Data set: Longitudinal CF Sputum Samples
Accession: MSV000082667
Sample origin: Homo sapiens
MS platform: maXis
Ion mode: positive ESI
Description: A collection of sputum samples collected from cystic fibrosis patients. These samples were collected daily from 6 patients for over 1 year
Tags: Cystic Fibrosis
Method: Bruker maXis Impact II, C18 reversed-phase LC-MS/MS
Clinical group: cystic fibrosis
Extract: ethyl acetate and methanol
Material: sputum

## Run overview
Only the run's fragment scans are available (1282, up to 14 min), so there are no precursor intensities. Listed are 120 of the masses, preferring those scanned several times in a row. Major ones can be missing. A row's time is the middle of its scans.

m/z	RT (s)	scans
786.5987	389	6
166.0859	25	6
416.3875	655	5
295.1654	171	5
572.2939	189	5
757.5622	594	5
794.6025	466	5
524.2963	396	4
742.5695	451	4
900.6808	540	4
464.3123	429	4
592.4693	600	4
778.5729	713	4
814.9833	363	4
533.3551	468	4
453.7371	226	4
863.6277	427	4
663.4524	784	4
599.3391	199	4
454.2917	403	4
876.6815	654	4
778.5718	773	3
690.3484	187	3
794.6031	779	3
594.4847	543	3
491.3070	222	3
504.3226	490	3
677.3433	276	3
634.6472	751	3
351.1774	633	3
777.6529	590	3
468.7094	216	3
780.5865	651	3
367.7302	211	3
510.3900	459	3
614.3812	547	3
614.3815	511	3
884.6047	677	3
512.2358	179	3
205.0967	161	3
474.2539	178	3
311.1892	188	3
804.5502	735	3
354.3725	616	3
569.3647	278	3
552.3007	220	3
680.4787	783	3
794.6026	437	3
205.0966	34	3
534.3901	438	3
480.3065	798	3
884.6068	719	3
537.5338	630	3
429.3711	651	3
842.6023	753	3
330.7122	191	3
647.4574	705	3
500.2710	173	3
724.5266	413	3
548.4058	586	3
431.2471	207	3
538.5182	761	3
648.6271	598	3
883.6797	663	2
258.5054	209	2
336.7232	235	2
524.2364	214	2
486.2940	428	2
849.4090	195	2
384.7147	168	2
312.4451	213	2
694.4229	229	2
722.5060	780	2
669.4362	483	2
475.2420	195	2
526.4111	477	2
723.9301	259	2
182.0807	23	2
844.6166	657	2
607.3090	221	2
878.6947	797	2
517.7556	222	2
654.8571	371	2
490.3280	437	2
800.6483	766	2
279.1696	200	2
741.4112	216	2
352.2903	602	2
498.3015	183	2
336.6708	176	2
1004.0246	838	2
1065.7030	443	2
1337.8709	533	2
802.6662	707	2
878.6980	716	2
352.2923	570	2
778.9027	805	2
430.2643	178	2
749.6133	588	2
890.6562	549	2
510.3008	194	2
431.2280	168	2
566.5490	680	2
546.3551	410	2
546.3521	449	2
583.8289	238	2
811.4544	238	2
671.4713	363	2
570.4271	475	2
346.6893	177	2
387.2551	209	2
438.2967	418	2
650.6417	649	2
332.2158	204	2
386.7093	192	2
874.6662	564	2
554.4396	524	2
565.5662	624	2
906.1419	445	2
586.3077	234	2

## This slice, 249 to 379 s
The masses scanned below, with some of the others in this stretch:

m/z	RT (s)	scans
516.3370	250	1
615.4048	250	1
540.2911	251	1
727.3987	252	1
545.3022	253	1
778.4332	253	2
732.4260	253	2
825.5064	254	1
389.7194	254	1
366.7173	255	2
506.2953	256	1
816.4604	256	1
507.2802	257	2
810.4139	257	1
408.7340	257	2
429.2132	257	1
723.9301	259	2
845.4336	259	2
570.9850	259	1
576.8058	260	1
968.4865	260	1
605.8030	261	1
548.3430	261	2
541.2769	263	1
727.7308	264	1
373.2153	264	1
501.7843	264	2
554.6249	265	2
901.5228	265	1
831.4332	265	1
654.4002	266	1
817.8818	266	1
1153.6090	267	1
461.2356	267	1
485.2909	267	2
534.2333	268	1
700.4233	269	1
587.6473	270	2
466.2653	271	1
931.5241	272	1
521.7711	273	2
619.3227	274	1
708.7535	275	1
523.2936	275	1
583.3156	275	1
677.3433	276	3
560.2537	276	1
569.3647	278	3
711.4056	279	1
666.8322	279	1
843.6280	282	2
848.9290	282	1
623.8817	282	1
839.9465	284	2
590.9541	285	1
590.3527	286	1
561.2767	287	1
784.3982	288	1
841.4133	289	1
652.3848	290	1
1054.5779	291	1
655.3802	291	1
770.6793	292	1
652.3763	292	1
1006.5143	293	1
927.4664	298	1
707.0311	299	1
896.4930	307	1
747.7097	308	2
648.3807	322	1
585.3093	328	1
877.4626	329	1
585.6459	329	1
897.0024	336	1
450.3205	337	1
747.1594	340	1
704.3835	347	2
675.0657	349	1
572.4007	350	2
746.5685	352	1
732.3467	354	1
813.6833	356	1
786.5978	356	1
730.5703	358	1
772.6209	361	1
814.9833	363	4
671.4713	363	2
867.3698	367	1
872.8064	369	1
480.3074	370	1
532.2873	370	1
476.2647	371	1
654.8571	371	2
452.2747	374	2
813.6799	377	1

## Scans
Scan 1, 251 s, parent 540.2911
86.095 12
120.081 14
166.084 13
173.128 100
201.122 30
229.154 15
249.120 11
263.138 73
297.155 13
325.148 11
Low-mass fragments fit 120.081 C8H10N+. Formula: undetermined. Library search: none.

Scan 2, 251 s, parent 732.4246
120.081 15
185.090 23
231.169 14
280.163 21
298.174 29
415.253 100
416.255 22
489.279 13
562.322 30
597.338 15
Ion C36H58N7O9+, likely [M+H]+ of C36H57N7O9; structure open. Confidence 0.88.
Annotated peaks:
  597.338: C31H45N6O6+
  562.322: C28H44N5O7+
  298.174: C12H22N6O3+•
  231.169: C11H23N2O3+
  185.090: C6H11N5O2+•
  120.081: C8H10N+

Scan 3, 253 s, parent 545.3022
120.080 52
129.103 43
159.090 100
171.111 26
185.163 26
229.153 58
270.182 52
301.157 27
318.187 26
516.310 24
Low-mass fragments fit 129.103 C6H13N2O+. Formula: undetermined. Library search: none.

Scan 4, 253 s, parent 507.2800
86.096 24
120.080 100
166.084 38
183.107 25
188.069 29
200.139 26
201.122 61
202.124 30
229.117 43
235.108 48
Ion C25H39N4O7+, likely [M+H]+ of C25H38N4O7; structure open. Confidence 0.99. Class: Polypeptides.
Annotated peaks:
  235.108: C12H15N2O3+
  229.117: C10H17N2O4+
  201.122: C9H17N2O3+
  200.139: C9H18N3O2+
  188.069: C9H8N4O+•
  120.080: C8H10N+
  86.096: C5H12N+
Possible structures for C25H38N4O7 [M+H]+ (probability):
  CC(C)CC(N)C(=O)NC(CC(=O)O)C(=O)NC(Cc1ccccc1)C(=O)NC(CC(C)C)C(=O)O (in silico) (0.07)
  CCC(C)C(NC(=O)C(Cc1ccccc1)NC(=O)C(CC(=O)O)NC(=O)C(N)CC(C)C)C(=O)O (in silico) (0.04)
  not listed (0.89)

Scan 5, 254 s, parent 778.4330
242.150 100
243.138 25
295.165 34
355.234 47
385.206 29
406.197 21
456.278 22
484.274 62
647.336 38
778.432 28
Ion C37H60N7O11+, likely [M+H]+ of C37H59N7O11; structure open. Confidence 0.93.
Annotated peaks:
  778.432: precursor
  385.206: C16H33O10+
  355.234: C17H31N4O4+
  243.138: C16H19O2+
  242.150: C11H20N3O3+

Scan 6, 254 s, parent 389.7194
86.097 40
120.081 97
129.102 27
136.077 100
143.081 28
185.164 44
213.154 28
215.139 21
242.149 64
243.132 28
Low-mass fragments fit 143.081 C6H11N2O2+, 120.081 C8H10N+, 86.097 C5H12N+. Formula: undetermined. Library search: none.

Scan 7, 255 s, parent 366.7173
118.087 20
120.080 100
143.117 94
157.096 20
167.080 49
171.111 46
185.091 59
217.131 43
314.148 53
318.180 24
Low-mass fragments fit 120.080 C8H10N+, 118.087 C5H12NO2+. Formula: undetermined. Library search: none.

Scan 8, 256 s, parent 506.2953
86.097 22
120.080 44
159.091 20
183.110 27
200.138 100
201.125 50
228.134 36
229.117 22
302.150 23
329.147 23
Ion C25H40N5O6+, likely [M+H]+ of C25H39N5O6; structure open. Confidence 0.93.
Annotated peaks:
  329.147: C16H19N5O3+•
  302.150: C16H20N3O3+
  229.117: C10H17N2O4+
  228.134: C10H18N3O3+
  200.138: C9H18N3O2+
  183.110: C7H13N5O+•
  159.091: C10H11N2+
  120.080: C8H10N+
  86.097: C5H12N+

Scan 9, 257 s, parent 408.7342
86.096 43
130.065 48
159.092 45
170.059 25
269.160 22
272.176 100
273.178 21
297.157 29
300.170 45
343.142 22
Low-mass fragments fit 159.092 C10H11N2+, 130.065 C9H8N+, 86.096 C5H12N+. Formula: undetermined. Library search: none.

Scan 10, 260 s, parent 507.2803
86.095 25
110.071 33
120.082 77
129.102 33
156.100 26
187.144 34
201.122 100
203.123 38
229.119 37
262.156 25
Tentative composition C25H39N4O7+.

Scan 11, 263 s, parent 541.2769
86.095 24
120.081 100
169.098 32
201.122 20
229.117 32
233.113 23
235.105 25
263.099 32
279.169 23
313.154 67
Low-mass fragments fit 120.081 C8H10N+. Formula: undetermined. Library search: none.

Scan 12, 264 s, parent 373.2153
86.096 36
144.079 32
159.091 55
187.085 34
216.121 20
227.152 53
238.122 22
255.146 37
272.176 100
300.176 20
Low-mass fragments fit 159.091 C10H11N2+, 86.096 C5H12N+. Formula: undetermined. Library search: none.

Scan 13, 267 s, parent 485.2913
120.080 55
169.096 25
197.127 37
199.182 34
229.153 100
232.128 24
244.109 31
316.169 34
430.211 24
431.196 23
Low-mass fragments fit 120.080 C8H10N+. Formula: undetermined. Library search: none.

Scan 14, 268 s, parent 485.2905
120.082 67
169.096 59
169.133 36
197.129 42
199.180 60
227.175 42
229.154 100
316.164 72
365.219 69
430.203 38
Formula: undetermined. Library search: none.

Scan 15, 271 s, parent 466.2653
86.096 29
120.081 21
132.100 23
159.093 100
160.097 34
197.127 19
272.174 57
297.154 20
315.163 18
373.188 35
Low-mass fragments fit 120.081 C8H10N+, 86.096 C5H12N+. Formula: undetermined. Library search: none.

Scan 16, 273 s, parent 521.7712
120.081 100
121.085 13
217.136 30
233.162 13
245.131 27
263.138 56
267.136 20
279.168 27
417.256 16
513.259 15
Low-mass fragments fit 120.081 C8H10N+. Formula: undetermined. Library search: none.

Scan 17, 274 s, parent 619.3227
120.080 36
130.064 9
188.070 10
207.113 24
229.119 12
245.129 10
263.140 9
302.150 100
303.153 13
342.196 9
Low-mass fragments fit 130.064 C9H8N+, 120.080 C8H10N+. Formula: undetermined. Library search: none.

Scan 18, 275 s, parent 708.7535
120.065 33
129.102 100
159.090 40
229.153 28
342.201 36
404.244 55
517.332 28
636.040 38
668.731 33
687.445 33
Low-mass fragments fit 120.065 C4H10NO3+. Formula: undetermined. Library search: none.

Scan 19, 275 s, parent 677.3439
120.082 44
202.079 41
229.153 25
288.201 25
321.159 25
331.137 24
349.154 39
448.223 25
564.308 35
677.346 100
Formula: undetermined. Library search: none.

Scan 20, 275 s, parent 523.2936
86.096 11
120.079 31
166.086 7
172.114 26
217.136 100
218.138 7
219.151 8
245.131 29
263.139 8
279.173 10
Ion C26H43N4O5S+, likely [M+H]+ of C26H42N4O5S; structure open. Confidence 0.95.
Annotated peaks:
  263.139: C14H19N2O3+
  245.131: C11H21N2O2S+
  217.136: C10H21N2OS+
  166.086: C9H12NO2+
  86.096: C5H12N+

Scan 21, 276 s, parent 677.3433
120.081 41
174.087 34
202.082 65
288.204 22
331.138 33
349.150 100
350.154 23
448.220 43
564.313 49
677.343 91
Low-mass fragments fit 174.087 C6H12N3O3+, 120.081 C8H10N+. Formula: undetermined. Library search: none.

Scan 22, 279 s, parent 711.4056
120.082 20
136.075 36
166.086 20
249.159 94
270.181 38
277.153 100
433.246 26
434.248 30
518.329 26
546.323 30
Ion C37H55N6O8+, likely [M+H]+ of C37H54N6O8; structure open. Confidence 0.95. Class: Carboxylic acids and derivatives.
Annotated peaks:
  546.323: C35H40N5O+
  270.181: C13H24N3O3+
  249.159: C14H21N2O2+
  166.086: C9H12NO2+
  136.075: C8H10NO+

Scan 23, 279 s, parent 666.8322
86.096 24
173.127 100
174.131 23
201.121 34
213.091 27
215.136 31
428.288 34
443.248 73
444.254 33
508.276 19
Low-mass fragments fit 86.096 C5H12N+. Formula: undetermined. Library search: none.

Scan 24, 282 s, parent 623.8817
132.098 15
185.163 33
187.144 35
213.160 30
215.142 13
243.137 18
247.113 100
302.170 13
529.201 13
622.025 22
Formula: undetermined. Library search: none.

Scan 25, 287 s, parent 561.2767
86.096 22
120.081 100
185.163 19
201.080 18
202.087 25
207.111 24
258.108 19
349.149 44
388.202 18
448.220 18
Low-mass fragments fit 120.081 C8H10N+, 86.096 C5H12N+. Formula: undetermined. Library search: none.

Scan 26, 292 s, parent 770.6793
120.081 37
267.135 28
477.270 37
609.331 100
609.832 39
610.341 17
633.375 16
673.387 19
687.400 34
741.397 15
Tentative composition C53H88NO2+. Some main peaks are unassigned, so the spectrum may be mixed.

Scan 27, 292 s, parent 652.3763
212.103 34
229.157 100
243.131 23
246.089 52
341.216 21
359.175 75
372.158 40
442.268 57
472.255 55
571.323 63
Formula: undetermined. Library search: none.

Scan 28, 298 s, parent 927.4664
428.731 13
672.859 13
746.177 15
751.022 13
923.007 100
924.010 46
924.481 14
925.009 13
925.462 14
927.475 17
Tentative composition C48H72NaO16+. A better scan would help confirm this. Some main peaks are unassigned, so the spectrum may be mixed.

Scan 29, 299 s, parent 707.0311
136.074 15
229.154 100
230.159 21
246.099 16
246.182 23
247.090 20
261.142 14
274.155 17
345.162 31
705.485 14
Formula: undetermined. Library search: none.

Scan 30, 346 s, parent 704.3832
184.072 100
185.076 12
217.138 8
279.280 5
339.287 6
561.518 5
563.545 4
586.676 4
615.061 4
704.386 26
Tentative formulas, best first: C44H51FN3O4+, score 1.00. Top candidate: [M+H]+ of C44H50FN3O4. If C44H51FN3O4+: assigned product ions: 279.280 C18H35N2+, 217.138 C15H18F+. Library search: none.

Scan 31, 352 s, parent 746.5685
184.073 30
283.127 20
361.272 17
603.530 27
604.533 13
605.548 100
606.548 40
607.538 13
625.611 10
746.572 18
Composition C41H81NO8P+; not identified further. Confidence 0.99.
Annotated peaks:
  746.572: precursor
  625.611: C40H81O4+
  605.548: C39H73O4+
  361.272: C23H37O3+

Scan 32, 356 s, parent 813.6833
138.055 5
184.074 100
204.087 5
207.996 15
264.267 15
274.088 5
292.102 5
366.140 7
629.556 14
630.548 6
Fragments are those of a sphingomyelin. Mass fits SM 42:2;O2, C47H93N2O6P, as [M+H]+.
Annotated peaks:
  138.055: C7H8NO2+

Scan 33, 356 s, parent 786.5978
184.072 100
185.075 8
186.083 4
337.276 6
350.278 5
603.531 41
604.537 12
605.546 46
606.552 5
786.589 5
phosphatidylcholine; PC 36:2; C44H84NO8P; [M+H]+.

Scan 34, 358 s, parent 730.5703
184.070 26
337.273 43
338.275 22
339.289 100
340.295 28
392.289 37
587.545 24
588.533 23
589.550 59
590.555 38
Tentative composition C41H81NO7P+.

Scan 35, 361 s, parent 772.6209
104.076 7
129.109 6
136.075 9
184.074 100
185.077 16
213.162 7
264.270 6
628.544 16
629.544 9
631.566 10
ether phosphatidylcholine; PC O-36:2; C44H86NO7P; [M+H]+. Only the total of carbons and double bonds is known.
Annotated peaks:
  631.566: C41H75O4+
  628.544: C37H75NO4P+
  136.075: C8H10NO+

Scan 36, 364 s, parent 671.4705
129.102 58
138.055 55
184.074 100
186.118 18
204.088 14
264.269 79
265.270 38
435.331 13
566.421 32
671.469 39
Low-mass fragments fit 138.055 C7H8NO2+, 129.102 C6H13N2O+. Formula: undetermined. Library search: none.

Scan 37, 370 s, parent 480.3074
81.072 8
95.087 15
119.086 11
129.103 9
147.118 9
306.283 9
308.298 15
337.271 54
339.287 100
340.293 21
lysophosphatidylethanolamine; LPE 18:1; C23H46NO7P; [M+H]+.
Annotated peaks:
  147.118: C11H15+
  119.086: C9H11+

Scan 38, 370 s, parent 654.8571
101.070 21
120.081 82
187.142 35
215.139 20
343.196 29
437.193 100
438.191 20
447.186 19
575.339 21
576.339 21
Low-mass fragments fit 120.081 C8H10N+. Formula: undetermined. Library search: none.

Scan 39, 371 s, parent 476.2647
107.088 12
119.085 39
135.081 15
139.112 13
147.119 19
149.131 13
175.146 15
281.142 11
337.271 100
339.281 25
Low-mass fragments fit 139.112 C9H15O+, 135.081 C9H11O+, 119.085 C9H11+. Formula: undetermined. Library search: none.

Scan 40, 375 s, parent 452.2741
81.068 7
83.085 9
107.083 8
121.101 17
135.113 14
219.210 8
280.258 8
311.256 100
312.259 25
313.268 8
lysophosphatidylethanolamine; LPE 16:1; C21H42NO7P; [M+H]+. The chain is known only by its carbons and double bonds.
Annotated peaks:
  219.210: C16H27+
  121.101: C9H13+
  83.085: C6H11+

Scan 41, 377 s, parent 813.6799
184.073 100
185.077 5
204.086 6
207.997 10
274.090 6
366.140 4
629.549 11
Level 3: SM 42:2;O2 | C47H93N2O6P | [M+H]+. Only the total of carbons and double bonds is known.

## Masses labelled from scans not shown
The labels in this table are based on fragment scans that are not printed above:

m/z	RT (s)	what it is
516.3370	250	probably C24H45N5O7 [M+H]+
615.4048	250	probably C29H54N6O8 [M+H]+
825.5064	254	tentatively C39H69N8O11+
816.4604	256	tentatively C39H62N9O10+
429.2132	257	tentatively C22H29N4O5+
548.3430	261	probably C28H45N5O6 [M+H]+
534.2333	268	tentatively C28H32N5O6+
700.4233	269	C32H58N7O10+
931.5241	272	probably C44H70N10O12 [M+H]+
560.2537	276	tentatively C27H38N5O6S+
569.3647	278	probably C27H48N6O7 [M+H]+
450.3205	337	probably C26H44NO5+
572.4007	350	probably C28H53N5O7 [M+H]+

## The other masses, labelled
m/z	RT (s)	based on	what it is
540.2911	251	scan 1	not assigned
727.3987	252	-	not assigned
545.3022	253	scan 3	not assigned
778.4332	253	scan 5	probably C37H59N7O11 [M+H]+
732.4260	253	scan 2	probably C36H57N7O9 [M+H]+
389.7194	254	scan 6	not assigned
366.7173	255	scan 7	not assigned
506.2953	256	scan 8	probably C25H39N5O6 [M+H]+
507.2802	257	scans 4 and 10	probably C25H38N4O7 [M+H]+
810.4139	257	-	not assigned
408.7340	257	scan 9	not assigned
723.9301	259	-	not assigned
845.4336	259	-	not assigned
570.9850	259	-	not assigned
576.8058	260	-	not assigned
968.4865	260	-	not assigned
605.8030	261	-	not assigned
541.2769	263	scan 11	not assigned
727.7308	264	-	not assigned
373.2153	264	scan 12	not assigned
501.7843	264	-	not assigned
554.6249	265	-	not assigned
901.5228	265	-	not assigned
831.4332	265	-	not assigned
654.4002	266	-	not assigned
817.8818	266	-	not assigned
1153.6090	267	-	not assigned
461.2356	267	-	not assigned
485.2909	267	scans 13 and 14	not assigned
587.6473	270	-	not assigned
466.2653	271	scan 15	not assigned
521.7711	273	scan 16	not assigned
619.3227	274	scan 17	not assigned
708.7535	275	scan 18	not assigned
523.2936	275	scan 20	probably C26H42N4O5S [M+H]+
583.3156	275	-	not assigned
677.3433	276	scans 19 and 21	not assigned
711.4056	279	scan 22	probably C37H54N6O8 [M+H]+
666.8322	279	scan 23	not assigned
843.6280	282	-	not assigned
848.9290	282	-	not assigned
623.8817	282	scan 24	not assigned
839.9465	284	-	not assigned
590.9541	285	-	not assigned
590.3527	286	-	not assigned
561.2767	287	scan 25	not assigned
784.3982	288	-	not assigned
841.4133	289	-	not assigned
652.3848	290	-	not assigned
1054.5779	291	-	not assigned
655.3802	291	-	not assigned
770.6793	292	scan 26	tentatively C53H88NO2+ (the spectrum may be mixed)
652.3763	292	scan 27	not assigned
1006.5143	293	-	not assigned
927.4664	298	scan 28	tentatively C48H72NaO16+ (the spectrum may be mixed)
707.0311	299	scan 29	not assigned
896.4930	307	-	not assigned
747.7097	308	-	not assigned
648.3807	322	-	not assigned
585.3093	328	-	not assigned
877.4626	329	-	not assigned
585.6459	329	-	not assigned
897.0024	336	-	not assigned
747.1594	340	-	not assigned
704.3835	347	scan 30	not assigned
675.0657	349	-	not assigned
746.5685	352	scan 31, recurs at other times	C41H81NO8P+ (perhaps background, or a peak's tail)
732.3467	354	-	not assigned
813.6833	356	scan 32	SM 42:2;O2, C47H93N2O6P [M+H]+
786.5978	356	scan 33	PC 36:2, C44H84NO8P [M+H]+
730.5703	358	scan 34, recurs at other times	tentatively C41H81NO7P+ (perhaps background, or a peak's tail)
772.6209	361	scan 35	PC O-36:2, C44H86NO7P [M+H]+
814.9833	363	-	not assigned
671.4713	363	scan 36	not assigned
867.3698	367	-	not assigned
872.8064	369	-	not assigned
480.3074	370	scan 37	LPE 18:1, C23H46NO7P [M+H]+
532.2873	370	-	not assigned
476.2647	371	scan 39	not assigned
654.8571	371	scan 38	not assigned
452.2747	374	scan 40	LPE 16:1, C21H42NO7P [M+H]+
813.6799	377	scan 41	SM 42:2;O2, C47H93N2O6P [M+H]+